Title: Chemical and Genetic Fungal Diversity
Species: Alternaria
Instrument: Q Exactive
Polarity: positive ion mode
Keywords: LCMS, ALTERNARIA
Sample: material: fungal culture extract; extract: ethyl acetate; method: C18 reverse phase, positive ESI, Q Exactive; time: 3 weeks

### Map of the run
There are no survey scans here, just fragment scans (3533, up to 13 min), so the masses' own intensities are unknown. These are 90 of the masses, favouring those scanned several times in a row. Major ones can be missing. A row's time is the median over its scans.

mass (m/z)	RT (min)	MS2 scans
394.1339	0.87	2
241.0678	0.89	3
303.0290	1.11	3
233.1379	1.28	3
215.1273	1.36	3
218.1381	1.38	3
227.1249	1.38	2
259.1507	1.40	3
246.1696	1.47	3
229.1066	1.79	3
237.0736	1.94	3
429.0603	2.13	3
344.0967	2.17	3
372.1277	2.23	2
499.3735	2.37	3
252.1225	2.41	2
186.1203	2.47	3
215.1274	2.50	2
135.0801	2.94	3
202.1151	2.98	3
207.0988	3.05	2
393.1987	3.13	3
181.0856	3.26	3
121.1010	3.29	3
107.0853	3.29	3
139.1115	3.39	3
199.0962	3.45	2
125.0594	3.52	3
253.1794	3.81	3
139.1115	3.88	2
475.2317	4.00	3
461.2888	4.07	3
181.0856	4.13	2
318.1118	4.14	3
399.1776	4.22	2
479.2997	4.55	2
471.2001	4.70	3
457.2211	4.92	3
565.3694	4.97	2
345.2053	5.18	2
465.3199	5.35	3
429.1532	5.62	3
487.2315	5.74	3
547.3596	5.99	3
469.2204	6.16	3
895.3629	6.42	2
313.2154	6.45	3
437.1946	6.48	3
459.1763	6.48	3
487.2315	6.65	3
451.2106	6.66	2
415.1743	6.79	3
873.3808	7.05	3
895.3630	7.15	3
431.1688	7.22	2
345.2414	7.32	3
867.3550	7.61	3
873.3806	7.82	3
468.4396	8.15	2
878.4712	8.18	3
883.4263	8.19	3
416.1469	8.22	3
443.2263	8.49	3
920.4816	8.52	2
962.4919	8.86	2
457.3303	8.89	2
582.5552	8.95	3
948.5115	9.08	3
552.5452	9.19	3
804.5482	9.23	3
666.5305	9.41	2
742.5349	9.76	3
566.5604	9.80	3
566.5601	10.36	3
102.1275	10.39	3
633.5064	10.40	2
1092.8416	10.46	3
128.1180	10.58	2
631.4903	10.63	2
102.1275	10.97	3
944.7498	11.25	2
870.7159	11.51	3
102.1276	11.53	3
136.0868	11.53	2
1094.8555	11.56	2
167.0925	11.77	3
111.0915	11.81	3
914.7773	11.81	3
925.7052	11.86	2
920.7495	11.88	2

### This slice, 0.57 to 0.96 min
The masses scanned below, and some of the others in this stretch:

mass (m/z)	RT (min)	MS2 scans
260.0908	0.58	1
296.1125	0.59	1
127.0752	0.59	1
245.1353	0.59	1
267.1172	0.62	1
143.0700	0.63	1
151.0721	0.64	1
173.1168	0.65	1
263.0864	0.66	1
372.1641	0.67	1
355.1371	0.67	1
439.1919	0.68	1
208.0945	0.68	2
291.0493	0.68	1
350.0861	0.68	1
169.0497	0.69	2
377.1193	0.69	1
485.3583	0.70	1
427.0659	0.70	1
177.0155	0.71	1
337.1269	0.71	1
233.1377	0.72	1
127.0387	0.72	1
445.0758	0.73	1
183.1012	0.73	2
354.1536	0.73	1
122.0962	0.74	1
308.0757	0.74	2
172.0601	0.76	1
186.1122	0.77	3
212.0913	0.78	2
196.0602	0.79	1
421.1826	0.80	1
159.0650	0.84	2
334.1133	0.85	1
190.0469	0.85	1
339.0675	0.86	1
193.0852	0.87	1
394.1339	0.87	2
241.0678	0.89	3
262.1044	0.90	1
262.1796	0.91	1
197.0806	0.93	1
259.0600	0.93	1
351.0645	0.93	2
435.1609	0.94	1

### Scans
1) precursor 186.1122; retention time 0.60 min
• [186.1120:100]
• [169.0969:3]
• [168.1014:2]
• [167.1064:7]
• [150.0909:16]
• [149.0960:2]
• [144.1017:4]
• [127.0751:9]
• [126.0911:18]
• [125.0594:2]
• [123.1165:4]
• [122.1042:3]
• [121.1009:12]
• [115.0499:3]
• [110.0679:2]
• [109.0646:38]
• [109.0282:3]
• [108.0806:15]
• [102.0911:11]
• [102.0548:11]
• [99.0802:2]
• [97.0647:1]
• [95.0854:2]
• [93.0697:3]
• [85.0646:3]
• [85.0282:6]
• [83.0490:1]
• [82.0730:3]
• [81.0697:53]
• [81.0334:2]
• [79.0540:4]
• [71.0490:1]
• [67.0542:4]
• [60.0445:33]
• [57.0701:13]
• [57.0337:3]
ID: The ion is C9H16NO3+. (p = 0.95).
Peak formulas, by exact mass: 57.0337 C3H5O+; 57.0701 C4H9+; 60.0445 C2H6NO+; 67.0542 C5H7+; 79.0540 C6H7+; 81.0334 C5H5O+; 81.0697 C6H9+; 85.0282 C4H5O2+; 85.0646 C5H9O+; 93.0697 C7H9+ (loss of C2H7NO3); 99.0802 C6H11O+ (loss of C3H5NO2); 102.0548 C4H8NO2+ (loss of C5H8O); 102.0911 C5H12NO+ (loss of C4H4O2); 108.0806 C7H10N+ (loss of C2H6O3); 109.0282 C6H5O2+; 109.0646 C7H9O+ (loss of C2H7NO2); 126.0911 C7H12NO+ (loss of C2H4O2); 127.0751 C7H11O2+ (loss of C2H5NO); 144.1017 C7H14NO2+ (loss of C2H2O); 150.0909 C9H12NO+ (loss of 2 H2O); 168.1014 C9H14NO2+ (loss of H2O); 186.1120 C9H16NO3+ precursor

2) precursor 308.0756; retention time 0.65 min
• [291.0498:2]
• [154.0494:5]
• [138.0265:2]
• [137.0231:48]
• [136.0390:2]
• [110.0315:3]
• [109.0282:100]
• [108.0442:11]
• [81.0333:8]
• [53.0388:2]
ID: The ion is C14H14NO7+. (p = 0.99).
Peak formulas, by exact mass: 81.0333 C5H5O+; 108.0442 C6H6NO+; 109.0282 C6H5O2+; 137.0231 C7H5O3+; 154.0494 C7H8NO3+

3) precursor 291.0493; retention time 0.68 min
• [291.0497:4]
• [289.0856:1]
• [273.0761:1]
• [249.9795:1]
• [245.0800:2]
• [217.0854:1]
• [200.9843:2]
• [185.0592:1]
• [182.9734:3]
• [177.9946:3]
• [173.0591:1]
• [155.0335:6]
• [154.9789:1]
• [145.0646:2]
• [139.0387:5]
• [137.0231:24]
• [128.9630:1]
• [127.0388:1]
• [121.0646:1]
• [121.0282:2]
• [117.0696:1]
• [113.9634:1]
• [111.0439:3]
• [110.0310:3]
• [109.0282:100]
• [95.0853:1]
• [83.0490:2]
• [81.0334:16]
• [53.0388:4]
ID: Likely formula C14H10O7 ([M+H]+, ion C14H11O7+). (p = 0.72).
Peak formulas, by exact mass: 53.0388 C4H5+; 81.0334 C5H5O+; 109.0282 C6H5O2+; 137.0231 C7H5O3+; 139.0387 C7H7O3+; 155.0335 C7H7O4+; 291.0497 C14H11O7+ precursor

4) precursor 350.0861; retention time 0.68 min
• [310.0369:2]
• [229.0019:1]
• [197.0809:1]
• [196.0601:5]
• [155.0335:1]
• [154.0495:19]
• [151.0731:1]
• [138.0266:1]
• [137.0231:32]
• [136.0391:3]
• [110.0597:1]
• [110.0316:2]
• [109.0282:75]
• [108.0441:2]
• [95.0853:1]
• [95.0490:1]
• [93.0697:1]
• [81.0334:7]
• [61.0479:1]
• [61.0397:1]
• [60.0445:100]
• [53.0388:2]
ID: Tentative composition C16H16NO8+. (p = 0.51).
Peak formulas, by exact mass: 60.0445 C2H6NO+; 81.0334 C5H5O+; 109.0282 C6H5O2+; 137.0231 C7H5O3+; 154.0495 C7H8NO3+; 196.0601 C9H10NO4+

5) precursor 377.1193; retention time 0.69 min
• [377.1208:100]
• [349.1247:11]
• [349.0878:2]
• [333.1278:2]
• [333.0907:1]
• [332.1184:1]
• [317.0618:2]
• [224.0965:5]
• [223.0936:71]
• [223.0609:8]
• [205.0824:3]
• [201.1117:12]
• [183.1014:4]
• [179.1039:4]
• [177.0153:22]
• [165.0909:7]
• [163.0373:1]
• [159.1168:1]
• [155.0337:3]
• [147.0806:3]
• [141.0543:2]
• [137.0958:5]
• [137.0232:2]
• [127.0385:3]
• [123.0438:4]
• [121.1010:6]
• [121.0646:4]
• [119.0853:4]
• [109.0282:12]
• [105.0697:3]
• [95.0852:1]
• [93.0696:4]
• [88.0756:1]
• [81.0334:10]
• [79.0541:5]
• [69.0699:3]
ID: Tentative composition C17H22NaO8+. This ion alone may not settle the call. (p = 0.73).
Peak formulas, by exact mass: 69.0699 C5H9+; 79.0541 C6H7+; 81.0334 C5H5O+; 93.0696 C7H9+; 105.0697 C8H9+; 109.0282 C6H5O2+; 119.0853 C9H11+; 121.0646 C8H9O+; 123.0438 C7H7O2+; 127.0385 C6H7O3+; 137.0958 C9H13O+; 147.0806 C10H11O+; 155.0337 C7H7O4+; 165.0909 C10H13O2+; 177.0153 C7H6NaO4+; 179.1039 C9H16NaO2+; 183.1014 C10H15O3+; 201.1117 C10H17O4+; 223.0936 C10H16NaO4+; 349.1247 C16H22NaO7+ (loss of CO); 377.1208 C17H22NaO8+ precursor

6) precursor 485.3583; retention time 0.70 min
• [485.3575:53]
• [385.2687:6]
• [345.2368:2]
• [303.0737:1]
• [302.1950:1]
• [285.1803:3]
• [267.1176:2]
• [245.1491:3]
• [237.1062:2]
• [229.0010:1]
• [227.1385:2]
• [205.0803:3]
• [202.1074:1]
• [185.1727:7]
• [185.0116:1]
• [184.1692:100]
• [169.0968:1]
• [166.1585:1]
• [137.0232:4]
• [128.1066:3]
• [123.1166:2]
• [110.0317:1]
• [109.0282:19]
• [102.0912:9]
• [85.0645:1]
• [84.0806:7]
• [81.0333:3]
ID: Likely formula C26H48N2O6 ([M+H]+, ion C26H49N2O6+). (p = 0.94).
Structure candidates for C26H48N2O6 [M+H]+, most likely first: CC1(C)CC(OC(=O)CCC(=O)OC2CC(C)(C)N(CCO)C(C)(C)C2)CC(C)(C)N1CCO: 0.31; CC1(C)CC(O)CC(C)(C)N1CCOC(=O)CCC(=O)OCCN1C(C)(C)CC(O)CC1(C)C (in silico): 0.05; CCON1C(C)(C)CC(OC(=O)CCC(=O)OC2CC(C)(C)N(OCC)C(C)(C)C2)CC1(C)C: 0.04; CC(O)N1C(C)(C)CC(OC(=O)CCC(=O)OC2CC(C)(C)N(C(C)O)C(C)(C)C2)CC1(C)C: 0.03; not listed: 0.57
Peak formulas, by exact mass: 84.0806 C5H10N+; 102.0912 C5H12NO+; 109.0282 C6H5O2+; 184.1692 C11H22NO+; 385.2687 C20H37N2O5+; 485.3575 C26H49N2O6+ precursor

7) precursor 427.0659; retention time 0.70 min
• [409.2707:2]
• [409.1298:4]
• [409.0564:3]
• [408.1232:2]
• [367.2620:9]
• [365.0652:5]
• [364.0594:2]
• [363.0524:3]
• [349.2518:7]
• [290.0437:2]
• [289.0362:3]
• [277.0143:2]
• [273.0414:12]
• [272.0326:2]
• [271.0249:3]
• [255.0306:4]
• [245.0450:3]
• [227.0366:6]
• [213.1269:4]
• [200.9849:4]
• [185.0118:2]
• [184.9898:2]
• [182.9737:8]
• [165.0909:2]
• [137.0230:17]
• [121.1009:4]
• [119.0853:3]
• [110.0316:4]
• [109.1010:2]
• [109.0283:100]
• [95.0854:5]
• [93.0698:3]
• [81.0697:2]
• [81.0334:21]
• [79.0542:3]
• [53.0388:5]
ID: Tentative composition C21H15O10+. (p = 0.58).
Peak formulas, by exact mass: 53.0388 C4H5+; 81.0334 C5H5O+; 109.0283 C6H5O2+; 137.0230 C7H5O3+; 365.0652 C20H13O7+ (loss of CH2O3)

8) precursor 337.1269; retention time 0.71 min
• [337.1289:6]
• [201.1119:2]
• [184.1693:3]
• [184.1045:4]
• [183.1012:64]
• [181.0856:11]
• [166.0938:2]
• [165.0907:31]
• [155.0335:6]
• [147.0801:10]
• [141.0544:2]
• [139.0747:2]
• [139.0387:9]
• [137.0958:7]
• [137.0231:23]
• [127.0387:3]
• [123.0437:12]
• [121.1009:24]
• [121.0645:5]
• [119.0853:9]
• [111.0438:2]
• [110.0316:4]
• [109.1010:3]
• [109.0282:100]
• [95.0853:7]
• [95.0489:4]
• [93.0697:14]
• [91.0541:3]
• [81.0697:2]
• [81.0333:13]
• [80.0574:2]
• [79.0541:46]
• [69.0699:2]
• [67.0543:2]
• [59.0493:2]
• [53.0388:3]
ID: Tentative composition C17H21O7+. (p = 0.56).
Peak formulas, by exact mass: 79.0541 C6H7+; 81.0333 C5H5O+; 93.0697 C7H9+; 95.0853 C7H11+; 109.0282 C6H5O2+; 119.0853 C9H11+; 121.0645 C8H9O+; 123.0437 C7H7O2+; 137.0231 C7H5O3+; 137.0958 C9H13O+; 139.0387 C7H7O3+; 147.0801 C10H11O+; 155.0335 C7H7O4+; 165.0907 C10H13O2+; 181.0856 C10H13O3+; 183.1012 C10H15O3+; 337.1289 C17H21O7+ precursor

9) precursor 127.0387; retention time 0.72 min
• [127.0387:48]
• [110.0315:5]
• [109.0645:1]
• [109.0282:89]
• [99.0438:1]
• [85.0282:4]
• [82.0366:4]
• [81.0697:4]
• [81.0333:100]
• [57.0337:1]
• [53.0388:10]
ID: The ion is C6H7O3+. (p = 1.00).
Peak formulas, by exact mass: 53.0388 C4H5+ (loss of C2H2O3); 81.0333 C5H5O+ (loss of CH2O2); 109.0282 C6H5O2+ (loss of H2O); 127.0387 C6H7O3+ precursor

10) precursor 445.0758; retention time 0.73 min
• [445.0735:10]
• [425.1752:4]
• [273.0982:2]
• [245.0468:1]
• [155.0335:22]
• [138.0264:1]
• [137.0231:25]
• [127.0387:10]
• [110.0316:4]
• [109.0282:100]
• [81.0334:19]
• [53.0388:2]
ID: Small ions: 155.0335 C7H7O4+, 127.0387 C6H7O3+, 109.0282 C6H5O2+, 81.0334 C5H5O+.

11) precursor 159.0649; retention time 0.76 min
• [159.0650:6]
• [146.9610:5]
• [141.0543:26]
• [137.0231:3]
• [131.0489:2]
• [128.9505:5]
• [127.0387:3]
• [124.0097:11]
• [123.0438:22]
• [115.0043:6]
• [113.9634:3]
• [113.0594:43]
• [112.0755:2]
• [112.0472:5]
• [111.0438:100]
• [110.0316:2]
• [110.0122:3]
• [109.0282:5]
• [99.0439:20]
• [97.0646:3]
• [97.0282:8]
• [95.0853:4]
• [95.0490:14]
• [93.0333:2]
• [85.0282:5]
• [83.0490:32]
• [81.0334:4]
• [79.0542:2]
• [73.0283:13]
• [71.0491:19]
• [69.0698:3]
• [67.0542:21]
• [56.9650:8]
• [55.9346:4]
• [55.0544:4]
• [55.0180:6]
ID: Likely formula C7H10O4 ([M+H]+, ion C7H11O4+). (p = 0.92).
Peak formulas, by exact mass: 55.0180 C3H3O+; 67.0542 C5H7+ (loss of C2H4O4); 71.0491 C4H7O+ (loss of C3H4O3); 73.0283 C3H5O2+ (loss of C4H6O2); 81.0334 C5H5O+ (loss of C2H6O3); 83.0490 C5H7O+ (loss of C2H4O3); 85.0282 C4H5O2+ (loss of C3H6O2); 95.0490 C6H7O+ (loss of CH2O2 + H2O); 97.0282 C5H5O2+ (loss of C2H6O2); 99.0439 C5H7O2+ (loss of C2H4O2); 109.0282 C6H5O2+; 111.0438 C6H7O2+ (loss of CH4O2); 113.0594 C6H9O2+ (loss of CH2O2); 123.0438 C7H7O2+ (loss of 2 H2O); 141.0543 C7H9O3+ (loss of H2O); 159.0650 C7H11O4+ precursor

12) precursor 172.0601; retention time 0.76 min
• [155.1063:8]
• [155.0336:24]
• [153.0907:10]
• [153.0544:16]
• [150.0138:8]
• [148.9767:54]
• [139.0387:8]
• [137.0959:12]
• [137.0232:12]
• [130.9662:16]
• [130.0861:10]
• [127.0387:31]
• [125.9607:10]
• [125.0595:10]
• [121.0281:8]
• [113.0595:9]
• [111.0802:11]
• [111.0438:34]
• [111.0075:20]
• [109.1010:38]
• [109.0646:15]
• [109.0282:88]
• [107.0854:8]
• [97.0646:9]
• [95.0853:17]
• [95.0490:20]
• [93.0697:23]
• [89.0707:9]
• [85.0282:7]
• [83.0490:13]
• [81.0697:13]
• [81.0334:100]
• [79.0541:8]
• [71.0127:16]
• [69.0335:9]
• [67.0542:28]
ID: Likely formula C7H6O4 ([M+NH4]+, ion C7H10NO4+). (p = 0.77).
Peak formulas, by exact mass: 67.0542 C5H7+; 69.0335 C4H5O+; 71.0127 C3H3O2+; 79.0541 C6H7+ (loss of CH3NO4); 81.0334 C5H5O+ (loss of C2H5NO3); 81.0697 C6H9+ (loss of CHNO4); 83.0490 C5H7O+ (loss of C2H3NO3); 85.0282 C4H5O2+ (loss of C3H5NO2); 95.0490 C6H7O+ (loss of CH3NO3); 97.0646 C6H9O+ (loss of CHNO3); 109.0282 C6H5O2+ (loss of CH5NO2); 111.0075 C5H3O3+ (loss of C2H7NO); 111.0438 C6H7O2+ (loss of CH3NO2); 113.0595 C6H9O2+ (loss of CHNO2); 127.0387 C6H7O3+ (loss of CH3NO); 137.0232 C7H5O3+ (loss of H2O + NH3); 155.0336 C7H7O4+ (loss of NH3)

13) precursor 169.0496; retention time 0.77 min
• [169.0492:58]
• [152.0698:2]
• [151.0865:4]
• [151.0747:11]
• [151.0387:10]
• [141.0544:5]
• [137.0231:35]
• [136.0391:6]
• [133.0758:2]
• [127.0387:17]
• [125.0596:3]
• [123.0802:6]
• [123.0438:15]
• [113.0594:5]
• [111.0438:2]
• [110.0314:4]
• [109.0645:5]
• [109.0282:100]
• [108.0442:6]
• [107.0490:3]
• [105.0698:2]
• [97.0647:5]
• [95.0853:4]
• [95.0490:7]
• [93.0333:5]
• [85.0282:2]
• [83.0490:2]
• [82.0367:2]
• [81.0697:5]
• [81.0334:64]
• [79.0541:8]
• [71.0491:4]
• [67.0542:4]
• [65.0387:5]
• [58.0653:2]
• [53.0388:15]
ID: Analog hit: Vanylglycol | COc1cc(C(O)CO)ccc1O | [M+H-H2O]+ | delta +1.9793 | +O -CH2. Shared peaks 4, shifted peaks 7. Ion formula C8H9O4+. The scaffold is a hypothesis.
Peak formulas, by exact mass: 53.0388 C4H5+; 65.0387 C5H5+; 79.0541 C6H7+ (loss of C2H2O4); 81.0334 C5H5O+ (loss of C3H4O3); 93.0333 C6H5O+ (loss of C2H4O3); 95.0490 C6H7O+ (loss of C2H2O3); 107.0490 C7H7O+ (loss of CH2O3); 109.0282 C6H5O2+ (loss of C2H4O2); 111.0438 C6H7O2+ (loss of C2H2O2); 123.0438 C7H7O2+ (loss of CH2O2); 125.0596 C7H9O2+ (loss of CO2); 127.0387 C6H7O3+ (loss of C2H2O); 137.0231 C7H5O3+ (loss of CH4O); 151.0387 C8H7O3+ (loss of H2O); 169.0492 C8H9O4+ precursor

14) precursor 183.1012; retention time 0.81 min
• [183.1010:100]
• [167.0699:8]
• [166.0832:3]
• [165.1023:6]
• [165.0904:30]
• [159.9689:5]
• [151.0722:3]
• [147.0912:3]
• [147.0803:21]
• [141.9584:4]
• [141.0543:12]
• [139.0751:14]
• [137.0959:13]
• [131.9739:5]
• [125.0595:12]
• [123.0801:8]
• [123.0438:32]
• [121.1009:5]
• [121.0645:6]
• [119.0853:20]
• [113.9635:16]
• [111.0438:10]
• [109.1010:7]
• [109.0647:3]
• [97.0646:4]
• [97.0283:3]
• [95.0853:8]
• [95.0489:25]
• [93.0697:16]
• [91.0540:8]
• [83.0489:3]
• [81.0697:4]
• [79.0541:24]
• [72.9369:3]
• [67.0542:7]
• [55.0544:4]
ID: The ion is C10H15O3+. (p = 1.00).
Peak formulas, by exact mass: 55.0544 C4H7+; 67.0542 C5H7+; 79.0541 C6H7+; 81.0697 C6H9+; 83.0489 C5H7O+; 91.0540 C7H7+ (loss of C3H8O3); 93.0697 C7H9+ (loss of C3H6O3); 95.0489 C6H7O+ (loss of C4H8O2); 95.0853 C7H11+ (loss of C3H4O3); 97.0283 C5H5O2+ (loss of C5H10O); 97.0646 C6H9O+ (loss of C4H6O2); 109.0647 C7H9O+ (loss of C3H6O2); 109.1010 C8H13+ (loss of C2H2O3); 111.0438 C6H7O2+ (loss of C4H8O); 119.0853 C9H11+ (loss of CH2O2 + H2O); 121.0645 C8H9O+ (loss of C2H6O2); 123.0438 C7H7O2+ (loss of C3H8O); 123.0801 C8H11O+ (loss of C2H4O2); 125.0595 C7H9O2+ (loss of C3H6O); 137.0959 C9H13O+ (loss of CH2O2); 139.0751 C8H11O2+ (loss of C2H4O); 141.0543 C7H9O3+ (loss of C3H6); 147.0803 C10H11O+ (loss of 2 H2O); 165.0904 C10H13O2+ (loss of H2O); 167.0699 C9H11O3+ (loss of CH4); 183.1010 C10H15O3+ precursor

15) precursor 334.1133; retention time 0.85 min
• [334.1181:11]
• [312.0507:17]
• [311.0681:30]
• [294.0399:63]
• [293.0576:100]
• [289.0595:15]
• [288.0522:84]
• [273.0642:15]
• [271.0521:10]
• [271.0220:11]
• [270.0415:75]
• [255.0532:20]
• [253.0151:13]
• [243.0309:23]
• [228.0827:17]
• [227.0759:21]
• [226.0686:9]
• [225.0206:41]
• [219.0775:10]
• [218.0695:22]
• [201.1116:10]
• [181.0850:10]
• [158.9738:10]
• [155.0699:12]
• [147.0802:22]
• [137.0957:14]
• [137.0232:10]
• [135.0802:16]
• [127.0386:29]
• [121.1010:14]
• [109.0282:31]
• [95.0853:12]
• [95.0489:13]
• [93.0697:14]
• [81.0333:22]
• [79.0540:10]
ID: Small ions: 155.0699 C8H11O3+, 127.0386 C6H7O3+, 109.0282 C6H5O2+, 95.0853 C7H11+, 95.0489 C6H7O+, 93.0697 C7H9+, 81.0333 C5H5O+, 79.0540 C6H7+.

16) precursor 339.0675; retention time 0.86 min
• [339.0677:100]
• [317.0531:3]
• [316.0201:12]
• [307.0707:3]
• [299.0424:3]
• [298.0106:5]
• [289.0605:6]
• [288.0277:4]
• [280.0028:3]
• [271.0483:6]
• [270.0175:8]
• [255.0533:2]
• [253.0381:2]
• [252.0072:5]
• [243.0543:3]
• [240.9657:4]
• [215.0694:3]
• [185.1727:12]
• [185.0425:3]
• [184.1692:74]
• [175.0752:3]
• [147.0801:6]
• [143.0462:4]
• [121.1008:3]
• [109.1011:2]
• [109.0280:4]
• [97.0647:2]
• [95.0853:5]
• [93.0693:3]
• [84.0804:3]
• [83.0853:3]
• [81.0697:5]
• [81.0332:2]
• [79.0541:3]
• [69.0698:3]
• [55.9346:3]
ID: Small ions: 109.0280 C6H5O2+, 95.0853 C7H11+, 81.0697 C6H9+.

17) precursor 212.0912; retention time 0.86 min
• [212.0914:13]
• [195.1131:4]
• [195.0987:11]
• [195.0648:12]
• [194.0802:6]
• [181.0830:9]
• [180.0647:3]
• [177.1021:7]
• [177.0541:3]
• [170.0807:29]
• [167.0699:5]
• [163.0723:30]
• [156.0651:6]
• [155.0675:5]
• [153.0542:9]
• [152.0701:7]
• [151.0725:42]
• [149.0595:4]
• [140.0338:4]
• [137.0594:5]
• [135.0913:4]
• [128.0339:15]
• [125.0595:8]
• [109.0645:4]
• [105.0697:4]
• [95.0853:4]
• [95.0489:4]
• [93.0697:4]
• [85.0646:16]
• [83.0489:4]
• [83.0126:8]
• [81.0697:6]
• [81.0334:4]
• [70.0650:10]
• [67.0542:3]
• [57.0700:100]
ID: The ion is C10H14NO4+. (p = 1.00).
Peak formulas, by exact mass: 57.0700 C4H9+; 70.0650 C4H8N+; 81.0334 C5H5O+; 81.0697 C6H9+; 83.0126 C4H3O2+; 85.0646 C5H9O+; 95.0489 C6H7O+; 125.0595 C7H9O2+ (loss of C3H5NO2); 128.0339 C5H6NO3+ (loss of C5H8O); 137.0594 C8H9O2+ (loss of C2H5NO2); 140.0338 C6H6NO3+ (loss of C4H8O); 149.0595 C9H9O2+ (loss of CH5NO2); 152.0701 C8H10NO2+ (loss of C2H4O2); 153.0542 C8H9O3+ (loss of C2H5NO); 156.0651 C7H10NO3+ (loss of C3H4O); 167.0699 C9H11O3+ (loss of CH3NO); 170.0807 C8H12NO3+ (loss of C2H2O); 194.0802 C10H12NO3+ (loss of H2O); 195.0648 C10H11O4+ (loss of NH3); 212.0914 C10H14NO4+ precursor

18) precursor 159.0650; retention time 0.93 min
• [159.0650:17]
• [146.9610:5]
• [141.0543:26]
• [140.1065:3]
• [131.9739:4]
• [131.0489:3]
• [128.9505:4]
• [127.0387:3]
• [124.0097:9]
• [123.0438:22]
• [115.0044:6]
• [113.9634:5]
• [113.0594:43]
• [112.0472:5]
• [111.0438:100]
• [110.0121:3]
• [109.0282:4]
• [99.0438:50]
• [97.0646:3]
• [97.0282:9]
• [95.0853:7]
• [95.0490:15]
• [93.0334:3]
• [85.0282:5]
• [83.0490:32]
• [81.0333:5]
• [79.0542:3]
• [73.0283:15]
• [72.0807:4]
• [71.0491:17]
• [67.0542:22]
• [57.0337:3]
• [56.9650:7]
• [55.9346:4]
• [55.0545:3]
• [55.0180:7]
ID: The ion is C7H11O4+. (p = 1.00).
Peak formulas, by exact mass: 55.0180 C3H3O+; 67.0542 C5H7+ (loss of C2H4O4); 71.0491 C4H7O+ (loss of C3H4O3); 73.0283 C3H5O2+ (loss of C4H6O2); 81.0333 C5H5O+ (loss of C2H6O3); 83.0490 C5H7O+ (loss of C2H4O3); 85.0282 C4H5O2+ (loss of C3H6O2); 95.0490 C6H7O+ (loss of CH2O2 + H2O); 97.0282 C5H5O2+ (loss of C2H6O2); 99.0438 C5H7O2+ (loss of C2H4O2); 109.0282 C6H5O2+; 111.0438 C6H7O2+ (loss of CH4O2); 113.0594 C6H9O2+ (loss of CH2O2); 123.0438 C7H7O2+ (loss of 2 H2O); 141.0543 C7H9O3+ (loss of H2O); 159.0650 C7H11O4+ precursor

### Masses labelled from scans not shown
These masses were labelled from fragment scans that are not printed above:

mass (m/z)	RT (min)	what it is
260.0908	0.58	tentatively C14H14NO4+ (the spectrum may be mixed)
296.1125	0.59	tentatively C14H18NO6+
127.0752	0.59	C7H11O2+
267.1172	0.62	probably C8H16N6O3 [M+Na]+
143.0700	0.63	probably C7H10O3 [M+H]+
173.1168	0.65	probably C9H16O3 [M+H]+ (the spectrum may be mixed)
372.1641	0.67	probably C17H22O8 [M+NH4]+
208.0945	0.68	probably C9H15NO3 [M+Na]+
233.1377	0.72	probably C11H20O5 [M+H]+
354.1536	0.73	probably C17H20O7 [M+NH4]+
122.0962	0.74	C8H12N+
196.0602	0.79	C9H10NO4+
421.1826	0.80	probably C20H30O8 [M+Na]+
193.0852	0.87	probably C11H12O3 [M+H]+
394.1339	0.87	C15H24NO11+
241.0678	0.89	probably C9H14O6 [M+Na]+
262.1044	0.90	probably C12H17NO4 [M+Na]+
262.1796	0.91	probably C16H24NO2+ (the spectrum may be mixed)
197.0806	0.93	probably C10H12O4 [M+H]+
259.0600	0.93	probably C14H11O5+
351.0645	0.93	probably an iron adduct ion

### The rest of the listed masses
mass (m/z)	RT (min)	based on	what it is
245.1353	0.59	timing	probably [M+H]+ of the molecule that gives 267.1172 (C8H16N6O3)
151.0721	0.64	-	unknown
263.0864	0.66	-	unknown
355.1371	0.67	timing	probably [M+H]+ of the molecule that gives 372.1641 (C17H22O8)
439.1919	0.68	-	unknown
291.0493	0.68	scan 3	probably C14H10O7 [M+H]+
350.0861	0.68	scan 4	tentatively C16H16NO8+
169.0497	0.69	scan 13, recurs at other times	C8H9O4+ (perhaps background, or a peak's tail)
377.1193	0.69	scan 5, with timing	probably [M+Na]+ of the molecule that gives 372.1641 (C17H22O8)
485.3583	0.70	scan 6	probably C26H48N2O6 [M+H]+
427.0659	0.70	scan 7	tentatively C21H15O10+
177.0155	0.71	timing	probably [M+Na]+ of the molecule that gives 172.0601 (C7H6O4)
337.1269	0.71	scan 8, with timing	probably [M+H-H2O]+ of the molecule that gives 372.1641 (C17H22O8)
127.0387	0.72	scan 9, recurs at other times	C6H7O3+ (perhaps background, or a peak's tail)
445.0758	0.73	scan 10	unknown
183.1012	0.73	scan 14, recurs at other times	C10H15O3+ (perhaps background, or a peak's tail)
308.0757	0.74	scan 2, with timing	probably [M+NH4]+ of the molecule that gives 291.0493 (C14H10O7)
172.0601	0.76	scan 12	probably C7H6O4 [M+NH4]+
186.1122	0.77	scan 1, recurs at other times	C9H16NO3+ (perhaps background, or a peak's tail)
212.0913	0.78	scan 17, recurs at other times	C10H14NO4+ (perhaps background, or a peak's tail)
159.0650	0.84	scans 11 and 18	probably C7H10O4 [M+H]+
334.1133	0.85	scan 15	unknown
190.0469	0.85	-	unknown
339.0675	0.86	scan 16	unknown
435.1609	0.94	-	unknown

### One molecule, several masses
- At 0.62 min, 2 masses probably come from one molecule, C8H16N6O3: 267.1172 [M+Na]+ and 245.1353 [M+H]+.
- At 0.67 min, 4 masses probably come from one molecule, C17H22O8: 372.1641 [M+NH4]+, 355.1371 [M+H]+, 377.1193 [M+Na]+ and 337.1269 [M+H-H2O]+.
- At 0.68 min, 2 masses probably come from one molecule, C14H10O7: 291.0493 [M+H]+ and 308.0757 [M+NH4]+.
- At 0.76 min, 2 masses probably come from one molecule, C7H6O4: 172.0601 [M+NH4]+ and 177.0155 [M+Na]+.